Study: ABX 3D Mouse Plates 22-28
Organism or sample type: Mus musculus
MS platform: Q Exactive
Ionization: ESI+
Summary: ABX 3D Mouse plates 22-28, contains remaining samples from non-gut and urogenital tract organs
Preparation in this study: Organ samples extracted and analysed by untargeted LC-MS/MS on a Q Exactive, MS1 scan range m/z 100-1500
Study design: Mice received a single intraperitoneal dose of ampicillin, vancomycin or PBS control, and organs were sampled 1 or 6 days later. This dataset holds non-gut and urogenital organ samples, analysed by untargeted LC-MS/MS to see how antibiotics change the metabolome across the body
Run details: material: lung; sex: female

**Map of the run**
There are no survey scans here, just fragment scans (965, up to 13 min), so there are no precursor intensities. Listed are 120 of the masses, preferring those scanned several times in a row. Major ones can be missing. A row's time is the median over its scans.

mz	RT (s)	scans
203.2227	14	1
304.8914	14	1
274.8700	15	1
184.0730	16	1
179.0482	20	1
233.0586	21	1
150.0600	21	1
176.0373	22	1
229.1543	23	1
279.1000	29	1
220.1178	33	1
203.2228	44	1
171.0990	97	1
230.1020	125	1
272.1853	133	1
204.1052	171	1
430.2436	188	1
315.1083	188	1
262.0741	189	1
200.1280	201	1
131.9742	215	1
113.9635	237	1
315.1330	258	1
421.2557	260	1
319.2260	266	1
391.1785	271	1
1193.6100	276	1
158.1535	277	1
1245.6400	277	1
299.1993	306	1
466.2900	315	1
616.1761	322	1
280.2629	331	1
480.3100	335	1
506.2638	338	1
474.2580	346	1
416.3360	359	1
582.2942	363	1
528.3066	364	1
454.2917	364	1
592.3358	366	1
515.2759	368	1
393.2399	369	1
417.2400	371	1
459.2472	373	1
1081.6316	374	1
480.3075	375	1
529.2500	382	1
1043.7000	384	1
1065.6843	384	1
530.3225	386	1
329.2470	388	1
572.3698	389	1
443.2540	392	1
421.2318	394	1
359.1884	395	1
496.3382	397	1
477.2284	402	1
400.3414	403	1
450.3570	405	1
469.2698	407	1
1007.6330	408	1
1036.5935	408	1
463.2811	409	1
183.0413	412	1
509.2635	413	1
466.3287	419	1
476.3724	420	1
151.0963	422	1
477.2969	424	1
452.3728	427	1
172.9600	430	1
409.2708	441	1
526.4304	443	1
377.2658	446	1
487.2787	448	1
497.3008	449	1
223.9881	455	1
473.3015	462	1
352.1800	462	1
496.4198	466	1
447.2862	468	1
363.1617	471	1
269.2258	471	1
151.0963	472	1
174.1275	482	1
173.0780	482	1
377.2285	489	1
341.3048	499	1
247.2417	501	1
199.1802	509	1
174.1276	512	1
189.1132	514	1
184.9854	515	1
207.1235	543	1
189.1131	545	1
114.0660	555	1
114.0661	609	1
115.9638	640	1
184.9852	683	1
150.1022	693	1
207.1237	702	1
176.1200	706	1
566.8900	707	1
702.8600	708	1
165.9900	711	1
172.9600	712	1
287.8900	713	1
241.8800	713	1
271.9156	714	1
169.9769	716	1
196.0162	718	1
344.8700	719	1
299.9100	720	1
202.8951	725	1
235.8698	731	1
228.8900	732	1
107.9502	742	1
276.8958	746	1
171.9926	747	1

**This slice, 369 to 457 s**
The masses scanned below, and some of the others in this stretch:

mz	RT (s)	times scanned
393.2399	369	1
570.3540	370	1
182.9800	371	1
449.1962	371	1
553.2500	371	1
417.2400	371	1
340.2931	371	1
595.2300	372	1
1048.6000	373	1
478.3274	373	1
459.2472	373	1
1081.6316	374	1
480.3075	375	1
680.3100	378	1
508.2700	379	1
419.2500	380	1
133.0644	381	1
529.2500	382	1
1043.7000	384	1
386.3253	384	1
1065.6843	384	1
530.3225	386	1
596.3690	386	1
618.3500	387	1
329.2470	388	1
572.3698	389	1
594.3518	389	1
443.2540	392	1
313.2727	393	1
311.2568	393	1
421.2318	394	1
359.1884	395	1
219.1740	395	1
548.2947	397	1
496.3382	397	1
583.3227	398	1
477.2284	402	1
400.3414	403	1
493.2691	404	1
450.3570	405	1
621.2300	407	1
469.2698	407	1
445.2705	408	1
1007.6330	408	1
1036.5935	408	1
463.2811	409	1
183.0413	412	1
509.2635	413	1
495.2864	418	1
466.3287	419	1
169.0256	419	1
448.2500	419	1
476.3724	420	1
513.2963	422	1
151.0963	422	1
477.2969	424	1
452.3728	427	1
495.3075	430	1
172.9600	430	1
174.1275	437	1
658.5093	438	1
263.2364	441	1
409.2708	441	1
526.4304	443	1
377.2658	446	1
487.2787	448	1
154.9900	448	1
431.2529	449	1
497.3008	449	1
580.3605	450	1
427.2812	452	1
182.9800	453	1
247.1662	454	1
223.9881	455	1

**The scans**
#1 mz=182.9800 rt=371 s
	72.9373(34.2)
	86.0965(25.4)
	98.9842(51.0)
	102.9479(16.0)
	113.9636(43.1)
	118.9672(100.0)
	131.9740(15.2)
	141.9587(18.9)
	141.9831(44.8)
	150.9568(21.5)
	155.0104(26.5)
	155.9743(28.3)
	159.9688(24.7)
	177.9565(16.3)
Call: Reads as inorganic or metal-containing ion. Estimated probability 0.80.

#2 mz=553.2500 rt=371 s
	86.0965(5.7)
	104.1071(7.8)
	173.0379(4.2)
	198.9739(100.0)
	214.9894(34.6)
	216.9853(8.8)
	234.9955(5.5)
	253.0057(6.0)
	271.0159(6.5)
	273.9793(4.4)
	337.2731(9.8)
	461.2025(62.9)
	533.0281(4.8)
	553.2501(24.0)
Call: Tentative composition C26H43NaO9P+. Another ion of the same compound would help confirm this.

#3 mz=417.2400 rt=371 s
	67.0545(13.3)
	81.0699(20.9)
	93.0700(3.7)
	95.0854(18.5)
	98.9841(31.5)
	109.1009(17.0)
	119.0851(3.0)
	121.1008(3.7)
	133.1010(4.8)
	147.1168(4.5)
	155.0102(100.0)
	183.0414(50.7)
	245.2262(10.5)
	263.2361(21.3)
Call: Tentative composition C21H38O6P+. Estimated probability 0.64.
Fragment ions: 67.0545 = C5H7+; 81.0699 = C6H9+; 95.0854 = C7H11+; 98.9841 = H4O4P+; 109.1009 = C8H13+; 133.1010 = C10H13+; 147.1168 = C11H15+; 155.0102 = C3H8O5P+; 183.0414 = C5H12O5P+; 245.2262 = C18H29+; 263.2361 = C18H31O+
Possible structures for C21H37O6P [M+H]+ (probability): CPA(18:2(9Z,12Z)/0:0), CCCCCC=CCC=CCCCCCCCC(=O)OCC1COP(=O)(O)O1 (43%); something else (57%)

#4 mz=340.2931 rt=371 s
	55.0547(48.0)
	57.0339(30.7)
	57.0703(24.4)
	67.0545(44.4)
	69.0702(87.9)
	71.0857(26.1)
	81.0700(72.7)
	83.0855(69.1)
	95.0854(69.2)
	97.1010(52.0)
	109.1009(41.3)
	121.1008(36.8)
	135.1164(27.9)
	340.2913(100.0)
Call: Small ions: 135.1164 C10H15+, 121.1008 C9H13+, 109.1009 C8H13+, 97.1010 C7H13+, 95.0854 C7H11+, 83.0855 C6H11+, 81.0700 C6H9+, 71.0857 C5H11+, 69.0702 C5H9+, 67.0545 C5H7+, 57.0703 C4H9+, 57.0339 C3H5O+, 55.0547 C4H7+.

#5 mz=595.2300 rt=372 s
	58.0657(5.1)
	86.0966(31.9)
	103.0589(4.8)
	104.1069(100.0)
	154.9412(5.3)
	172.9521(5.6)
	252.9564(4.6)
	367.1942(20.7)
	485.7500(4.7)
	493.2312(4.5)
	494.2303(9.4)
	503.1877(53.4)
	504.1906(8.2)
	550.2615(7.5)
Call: Small ions: 104.1069 C5H14NO+, 86.0966 C5H12N+, 58.0657 C3H8N+. Commonly read as 104.1069 (choline), though other structures fit.

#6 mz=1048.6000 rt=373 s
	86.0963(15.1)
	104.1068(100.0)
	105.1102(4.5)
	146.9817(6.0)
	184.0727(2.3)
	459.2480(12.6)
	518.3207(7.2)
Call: Small ions: 104.1068 C5H14NO+, 86.0963 C5H12N+. Commonly read as 104.1068 (choline), though other structures fit.

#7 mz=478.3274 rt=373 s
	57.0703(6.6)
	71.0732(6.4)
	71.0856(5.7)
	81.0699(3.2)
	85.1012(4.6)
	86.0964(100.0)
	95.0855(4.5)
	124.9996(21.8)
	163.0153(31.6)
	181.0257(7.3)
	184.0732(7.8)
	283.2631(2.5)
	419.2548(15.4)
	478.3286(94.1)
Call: Probably LPC 16:0, C24H50NO7P, as [M+H-H2O]+. Estimated probability 0.82.
Fragment ions: 57.0703 = C4H9+; 71.0856 = C5H11+; 85.1012 = C6H13+; 86.0964 = C5H12N+; 95.0855 = C7H11+; 124.9996 = C2H6O4P+; 163.0153 = C5H8O4P+; 181.0257 = C5H10O5P+; 184.0732 = C5H15NO4P+; 419.2548 = C21H40O6P+ loss of C3H9N; 478.3286 = precursor

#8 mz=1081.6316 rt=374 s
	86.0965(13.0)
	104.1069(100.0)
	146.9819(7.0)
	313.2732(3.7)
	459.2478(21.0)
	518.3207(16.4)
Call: Small ions: 104.1069 C5H14NO+, 86.0965 C5H12N+. Commonly read as 104.1069 (choline), though other structures fit.

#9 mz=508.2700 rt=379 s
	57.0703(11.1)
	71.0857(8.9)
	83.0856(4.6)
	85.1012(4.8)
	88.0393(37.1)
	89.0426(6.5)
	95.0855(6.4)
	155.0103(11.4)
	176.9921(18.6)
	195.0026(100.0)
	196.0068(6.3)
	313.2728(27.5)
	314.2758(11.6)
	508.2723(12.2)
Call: Small ions: 95.0855 C7H11+, 88.0393 C3H6NO2+, 71.0857 C5H11+, 57.0703 C4H9+.

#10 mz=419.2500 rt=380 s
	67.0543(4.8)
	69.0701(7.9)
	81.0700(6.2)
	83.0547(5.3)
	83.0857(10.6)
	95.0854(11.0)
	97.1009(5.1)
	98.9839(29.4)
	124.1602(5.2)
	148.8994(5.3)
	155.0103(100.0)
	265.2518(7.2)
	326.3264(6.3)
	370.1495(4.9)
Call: Small ions: 97.1009 C7H13+, 95.0854 C7H11+, 83.0857 C6H11+, 81.0700 C6H9+, 69.0701 C5H9+.

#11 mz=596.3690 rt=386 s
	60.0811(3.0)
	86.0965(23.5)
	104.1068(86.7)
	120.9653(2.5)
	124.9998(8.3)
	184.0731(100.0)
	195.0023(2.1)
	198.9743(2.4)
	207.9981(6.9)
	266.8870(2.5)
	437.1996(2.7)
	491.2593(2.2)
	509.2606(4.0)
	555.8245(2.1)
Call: lysophosphatidylcholine; LPC 24:6; C32H54NO7P; [M+H]+. The chain is known only by its carbons and double bonds.
Fragment ions: 86.0965 = C5H12N+; 104.1068 = C5H14NO+; 124.9998 = C2H6O4P+; 184.0731 = C5H15NO4P+

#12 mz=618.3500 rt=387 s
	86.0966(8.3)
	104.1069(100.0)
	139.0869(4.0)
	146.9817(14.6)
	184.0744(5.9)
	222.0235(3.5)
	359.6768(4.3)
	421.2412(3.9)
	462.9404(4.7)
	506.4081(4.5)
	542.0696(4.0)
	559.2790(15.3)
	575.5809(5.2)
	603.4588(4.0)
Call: Comes out with scan 11, and the two masses fit one molecule, C32H54NO7P, as [M+H]+ there and [M+Na]+ here. Probably LPC 24:6, C32H54NO7P, as [M+Na]+. Estimated probability 0.79.
Fragment ions: 86.0966 = C5H12N+; 104.1069 = C5H14NO+; 146.9817 = C2H5NaO4P+; 559.2790 = C29H45NaO7P+ loss of C3H9N

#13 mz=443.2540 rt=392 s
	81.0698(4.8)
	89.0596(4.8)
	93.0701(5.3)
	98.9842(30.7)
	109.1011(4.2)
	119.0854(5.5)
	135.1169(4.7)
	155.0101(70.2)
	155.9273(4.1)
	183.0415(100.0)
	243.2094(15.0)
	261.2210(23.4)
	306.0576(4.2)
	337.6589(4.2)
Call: Ranked ion formulas (unconfirmed): C23H40O6P+, score 0.30. Small ions: 119.0854 C9H11+, 93.0701 C7H9+.

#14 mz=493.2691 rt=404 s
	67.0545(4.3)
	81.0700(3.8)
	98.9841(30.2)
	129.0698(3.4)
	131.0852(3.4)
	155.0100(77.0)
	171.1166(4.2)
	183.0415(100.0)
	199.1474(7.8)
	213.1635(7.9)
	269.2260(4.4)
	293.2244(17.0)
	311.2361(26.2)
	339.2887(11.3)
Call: Tentative composition C27H42O6P+. Another ion of the same compound would help confirm this. Estimated probability 0.55.
Fragment ions: 67.0545 = C5H7+; 98.9841 = H4O4P+; 155.0100 = C3H8O5P+; 171.1166 = C13H15+; 183.0415 = C5H12O5P+; 199.1474 = C15H19+; 213.1635 = C16H21+; 269.2260 = C20H29+; 293.2244 = C15H34O3P+; 311.2361 = C22H31O+; 339.2887 = C21H39O3+

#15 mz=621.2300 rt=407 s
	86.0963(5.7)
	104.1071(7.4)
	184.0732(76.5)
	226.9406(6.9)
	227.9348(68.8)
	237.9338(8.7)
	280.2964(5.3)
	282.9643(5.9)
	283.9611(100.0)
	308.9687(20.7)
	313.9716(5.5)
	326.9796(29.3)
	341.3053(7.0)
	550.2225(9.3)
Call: Small ions: 104.1071 C5H14NO+, 86.0963 C5H12N+.

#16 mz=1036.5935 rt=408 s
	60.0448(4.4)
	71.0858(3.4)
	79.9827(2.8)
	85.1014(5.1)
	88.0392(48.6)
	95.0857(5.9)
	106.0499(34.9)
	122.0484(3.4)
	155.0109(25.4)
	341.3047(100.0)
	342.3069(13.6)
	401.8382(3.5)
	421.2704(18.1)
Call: Small ions: 106.0499 C3H8NO3+, 95.0857 C7H11+, 88.0392 C3H6NO2+, 85.1014 C6H13+.

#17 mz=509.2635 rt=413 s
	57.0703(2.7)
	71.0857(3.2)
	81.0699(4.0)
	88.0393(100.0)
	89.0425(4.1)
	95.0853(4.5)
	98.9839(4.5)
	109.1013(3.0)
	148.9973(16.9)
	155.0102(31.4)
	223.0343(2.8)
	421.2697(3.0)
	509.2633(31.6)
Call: Tentative composition C25H43NaO7P+. Another ion of the same compound would help confirm this. Much of the strong signal is not assigned to this ion.

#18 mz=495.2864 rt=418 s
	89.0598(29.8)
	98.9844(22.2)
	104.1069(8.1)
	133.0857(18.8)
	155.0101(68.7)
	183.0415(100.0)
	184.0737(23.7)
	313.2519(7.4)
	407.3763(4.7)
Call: Small ions: 133.0857 C6H13O3+, 104.1069 C5H14NO+, 89.0598 C4H9O2+. Commonly read as 133.0857 (polyethylene glycol unit), 89.0598 (polyethylene glycol unit), though other structures fit.

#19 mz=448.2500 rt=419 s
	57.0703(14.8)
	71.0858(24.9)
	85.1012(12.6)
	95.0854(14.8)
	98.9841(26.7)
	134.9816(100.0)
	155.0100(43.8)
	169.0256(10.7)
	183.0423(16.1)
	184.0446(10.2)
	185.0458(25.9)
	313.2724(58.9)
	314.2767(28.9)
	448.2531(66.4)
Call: Tentative composition C20H41NaO7P+. What was isolated is the M+1 isotope of that ion. Estimated probability 0.70.

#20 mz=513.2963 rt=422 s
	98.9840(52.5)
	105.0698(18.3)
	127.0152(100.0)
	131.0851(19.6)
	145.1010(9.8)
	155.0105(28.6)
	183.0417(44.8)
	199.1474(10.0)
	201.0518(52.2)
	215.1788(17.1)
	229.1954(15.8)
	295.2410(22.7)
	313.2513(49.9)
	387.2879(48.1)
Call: Ranked ion formulas (unconfirmed): C27H46O7P+, score 0.90. If right, neutral C27H45O7P, [M+H]+. Assuming C27H46O7P+: assigned product ions: 387.2879 C25H39O3+, 313.2513 C22H33O+, 295.2410 C22H31+, 229.1954 C17H25+, 215.1788 C16H23+, 201.0518 C5H14O6P+, 199.1474 C15H19+, 183.0417 C5H12O5P+, 155.0105 C3H8O5P+, 145.1010 C11H13+, 131.0851 C10H11+, 127.0152 C2H8O4P+, 105.0698 C8H9+, 98.9840 H4O4P+.

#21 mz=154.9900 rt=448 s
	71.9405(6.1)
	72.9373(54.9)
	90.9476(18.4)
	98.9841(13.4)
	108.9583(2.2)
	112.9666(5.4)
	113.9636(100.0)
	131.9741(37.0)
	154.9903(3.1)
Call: Reads as inorganic or metal-containing ion. Estimated probability 0.80.

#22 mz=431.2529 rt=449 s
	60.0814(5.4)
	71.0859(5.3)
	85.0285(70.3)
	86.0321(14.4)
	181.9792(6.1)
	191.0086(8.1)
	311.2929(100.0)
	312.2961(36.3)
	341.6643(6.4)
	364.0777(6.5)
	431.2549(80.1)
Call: Tentative composition C20H41NaO6P+. This scan alone may not settle the call.

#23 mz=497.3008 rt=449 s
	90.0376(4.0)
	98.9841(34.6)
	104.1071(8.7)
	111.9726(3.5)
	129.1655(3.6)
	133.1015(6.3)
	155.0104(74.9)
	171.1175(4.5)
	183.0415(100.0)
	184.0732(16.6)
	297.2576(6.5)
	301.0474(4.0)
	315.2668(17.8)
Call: Small ions: 133.1015 C10H13+, 104.1071 C5H14NO+.

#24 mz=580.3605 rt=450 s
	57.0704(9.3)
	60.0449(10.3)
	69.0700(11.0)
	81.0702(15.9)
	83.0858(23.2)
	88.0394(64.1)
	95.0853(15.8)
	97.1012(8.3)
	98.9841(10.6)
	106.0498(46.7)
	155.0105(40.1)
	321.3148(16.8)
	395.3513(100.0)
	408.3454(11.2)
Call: A weak lead: LPS 22:1, C28H54NO9P, [M+H]+. Estimated probability 0.57.
Fragment ions: 57.0704 = C4H9+; 60.0449 = C2H6NO+; 69.0700 = C5H9+; 81.0702 = C6H9+; 83.0858 = C6H11+; 88.0394 = C3H6NO2+; 95.0853 = C7H11+; 97.1012 = C7H13+; 98.9841 = H4O4P+; 106.0498 = C3H8NO3+; 155.0105 = C3H8O5P+; 321.3148 = C22H41O+; 395.3513 = C25H47O3+; 408.3454 = C25H46NO3+

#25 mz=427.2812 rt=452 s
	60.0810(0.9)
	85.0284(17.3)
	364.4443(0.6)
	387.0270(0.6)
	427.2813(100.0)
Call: Tentative composition C25H40NaO4+. Estimated probability 0.77.
Fragment ions: 85.0284 = C4H5O2+; 427.2813 = precursor

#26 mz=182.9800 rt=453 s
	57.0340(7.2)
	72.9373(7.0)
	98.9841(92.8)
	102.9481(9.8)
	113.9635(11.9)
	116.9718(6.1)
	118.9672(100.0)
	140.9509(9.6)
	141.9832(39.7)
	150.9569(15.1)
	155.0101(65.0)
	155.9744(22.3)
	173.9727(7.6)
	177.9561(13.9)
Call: Reads as inorganic or metal-containing ion. Estimated probability 0.80.

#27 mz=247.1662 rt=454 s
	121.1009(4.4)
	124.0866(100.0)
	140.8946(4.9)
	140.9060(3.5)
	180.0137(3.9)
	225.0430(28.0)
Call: Tentative composition C12H19N6+. This scan alone may not settle the call. Estimated probability 0.70.
Fragment ions: 124.0866 = C6H10N3+

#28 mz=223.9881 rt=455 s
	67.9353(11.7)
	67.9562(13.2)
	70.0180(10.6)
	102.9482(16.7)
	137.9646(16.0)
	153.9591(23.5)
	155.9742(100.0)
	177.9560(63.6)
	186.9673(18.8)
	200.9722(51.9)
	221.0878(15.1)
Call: Reads as inorganic or metal-containing ion. Estimated probability 0.80.

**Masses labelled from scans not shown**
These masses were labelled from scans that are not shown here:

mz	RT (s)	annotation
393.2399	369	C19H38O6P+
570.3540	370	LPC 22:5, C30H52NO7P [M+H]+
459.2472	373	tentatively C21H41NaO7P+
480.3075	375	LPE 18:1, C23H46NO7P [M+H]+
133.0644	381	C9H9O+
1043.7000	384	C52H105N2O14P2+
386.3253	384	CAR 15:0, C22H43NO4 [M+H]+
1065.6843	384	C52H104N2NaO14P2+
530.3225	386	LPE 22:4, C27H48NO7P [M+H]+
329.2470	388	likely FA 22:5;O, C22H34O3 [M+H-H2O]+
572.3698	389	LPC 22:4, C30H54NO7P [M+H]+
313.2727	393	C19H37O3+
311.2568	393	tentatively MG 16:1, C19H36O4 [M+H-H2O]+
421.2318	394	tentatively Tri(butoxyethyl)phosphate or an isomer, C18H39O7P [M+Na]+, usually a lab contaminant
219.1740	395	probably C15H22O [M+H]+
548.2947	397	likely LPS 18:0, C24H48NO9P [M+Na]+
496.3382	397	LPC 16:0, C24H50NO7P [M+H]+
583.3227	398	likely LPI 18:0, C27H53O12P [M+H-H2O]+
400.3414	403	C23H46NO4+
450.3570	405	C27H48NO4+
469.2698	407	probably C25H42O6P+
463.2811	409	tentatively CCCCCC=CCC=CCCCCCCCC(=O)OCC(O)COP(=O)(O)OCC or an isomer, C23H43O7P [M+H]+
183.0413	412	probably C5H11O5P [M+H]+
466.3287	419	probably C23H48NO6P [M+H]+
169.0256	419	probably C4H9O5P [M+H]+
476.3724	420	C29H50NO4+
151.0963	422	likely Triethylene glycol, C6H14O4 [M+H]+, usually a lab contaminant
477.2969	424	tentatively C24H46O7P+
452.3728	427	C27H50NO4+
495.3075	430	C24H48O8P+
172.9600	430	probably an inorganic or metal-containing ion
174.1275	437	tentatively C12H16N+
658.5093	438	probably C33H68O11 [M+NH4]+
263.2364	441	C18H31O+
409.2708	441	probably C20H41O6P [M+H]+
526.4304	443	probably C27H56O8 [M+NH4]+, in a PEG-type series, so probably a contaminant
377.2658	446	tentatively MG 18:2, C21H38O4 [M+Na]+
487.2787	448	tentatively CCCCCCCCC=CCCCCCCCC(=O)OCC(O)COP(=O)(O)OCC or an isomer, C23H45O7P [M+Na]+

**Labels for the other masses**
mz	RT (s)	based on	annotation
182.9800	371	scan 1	probably an inorganic or metal-containing ion
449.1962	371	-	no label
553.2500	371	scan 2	tentatively C26H43NaO9P+
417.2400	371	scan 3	tentatively C21H38O6P+
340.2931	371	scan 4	no label
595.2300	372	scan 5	no label
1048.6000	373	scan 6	no label
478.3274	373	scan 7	likely LPC 16:0, C24H50NO7P [M+H-H2O]+
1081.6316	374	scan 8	no label
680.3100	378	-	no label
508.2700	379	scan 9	no label
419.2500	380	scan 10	no label
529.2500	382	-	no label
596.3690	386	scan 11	LPC 24:6, C32H54NO7P [M+H]+
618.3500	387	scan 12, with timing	probably [M+Na]+ of the molecule that gives 596.3690 (LPC 24:6)
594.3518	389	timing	probably [M+Na]+ of the molecule that gives 572.3698 (LPC 22:4)
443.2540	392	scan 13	no label
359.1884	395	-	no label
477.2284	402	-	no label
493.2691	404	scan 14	tentatively C27H42O6P+
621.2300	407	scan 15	no label
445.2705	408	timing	probably [M+H-H2O]+ of the molecule that gives 463.2811 (tentatively CCCCCC=CCC=CCCCCCCCC(=O)OCC(O)COP(=O)(O)OCC or an isomer)
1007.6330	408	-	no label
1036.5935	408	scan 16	no label
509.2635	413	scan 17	tentatively C25H43NaO7P+ (the spectrum may be mixed)
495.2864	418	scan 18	no label
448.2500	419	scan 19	perhaps an isotope peak of C20H41NaO7P+
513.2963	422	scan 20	no label
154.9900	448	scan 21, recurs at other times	probably an inorganic or metal-containing ion (perhaps background, or a peak's tail)
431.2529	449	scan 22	tentatively C20H41NaO6P+
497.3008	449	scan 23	no label
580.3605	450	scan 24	tentatively LPS 22:1, C28H54NO9P [M+H]+
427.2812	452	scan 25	tentatively C25H40NaO4+
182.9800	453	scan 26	probably an inorganic or metal-containing ion
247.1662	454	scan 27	tentatively C12H19N6+
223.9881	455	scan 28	probably an inorganic or metal-containing ion

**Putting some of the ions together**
- At 386 s, 2 masses probably come from one molecule, LPC 24:6 (C32H54NO7P): 596.3690 [M+H]+ and 618.3500 [M+Na]+.
- At 389 s, 2 masses probably come from one molecule, LPC 22:4 (C30H54NO7P): 572.3698 [M+H]+ and 594.3518 [M+Na]+.
- At 409 s, 2 masses probably come from one molecule, tentatively CCCCCC=CCC=CCCCCCCCC(=O)OCC(O)COP(=O)(O)OCC or an isomer (C23H43O7P): 463.2811 [M+H]+ and 445.2705 [M+H-H2O]+.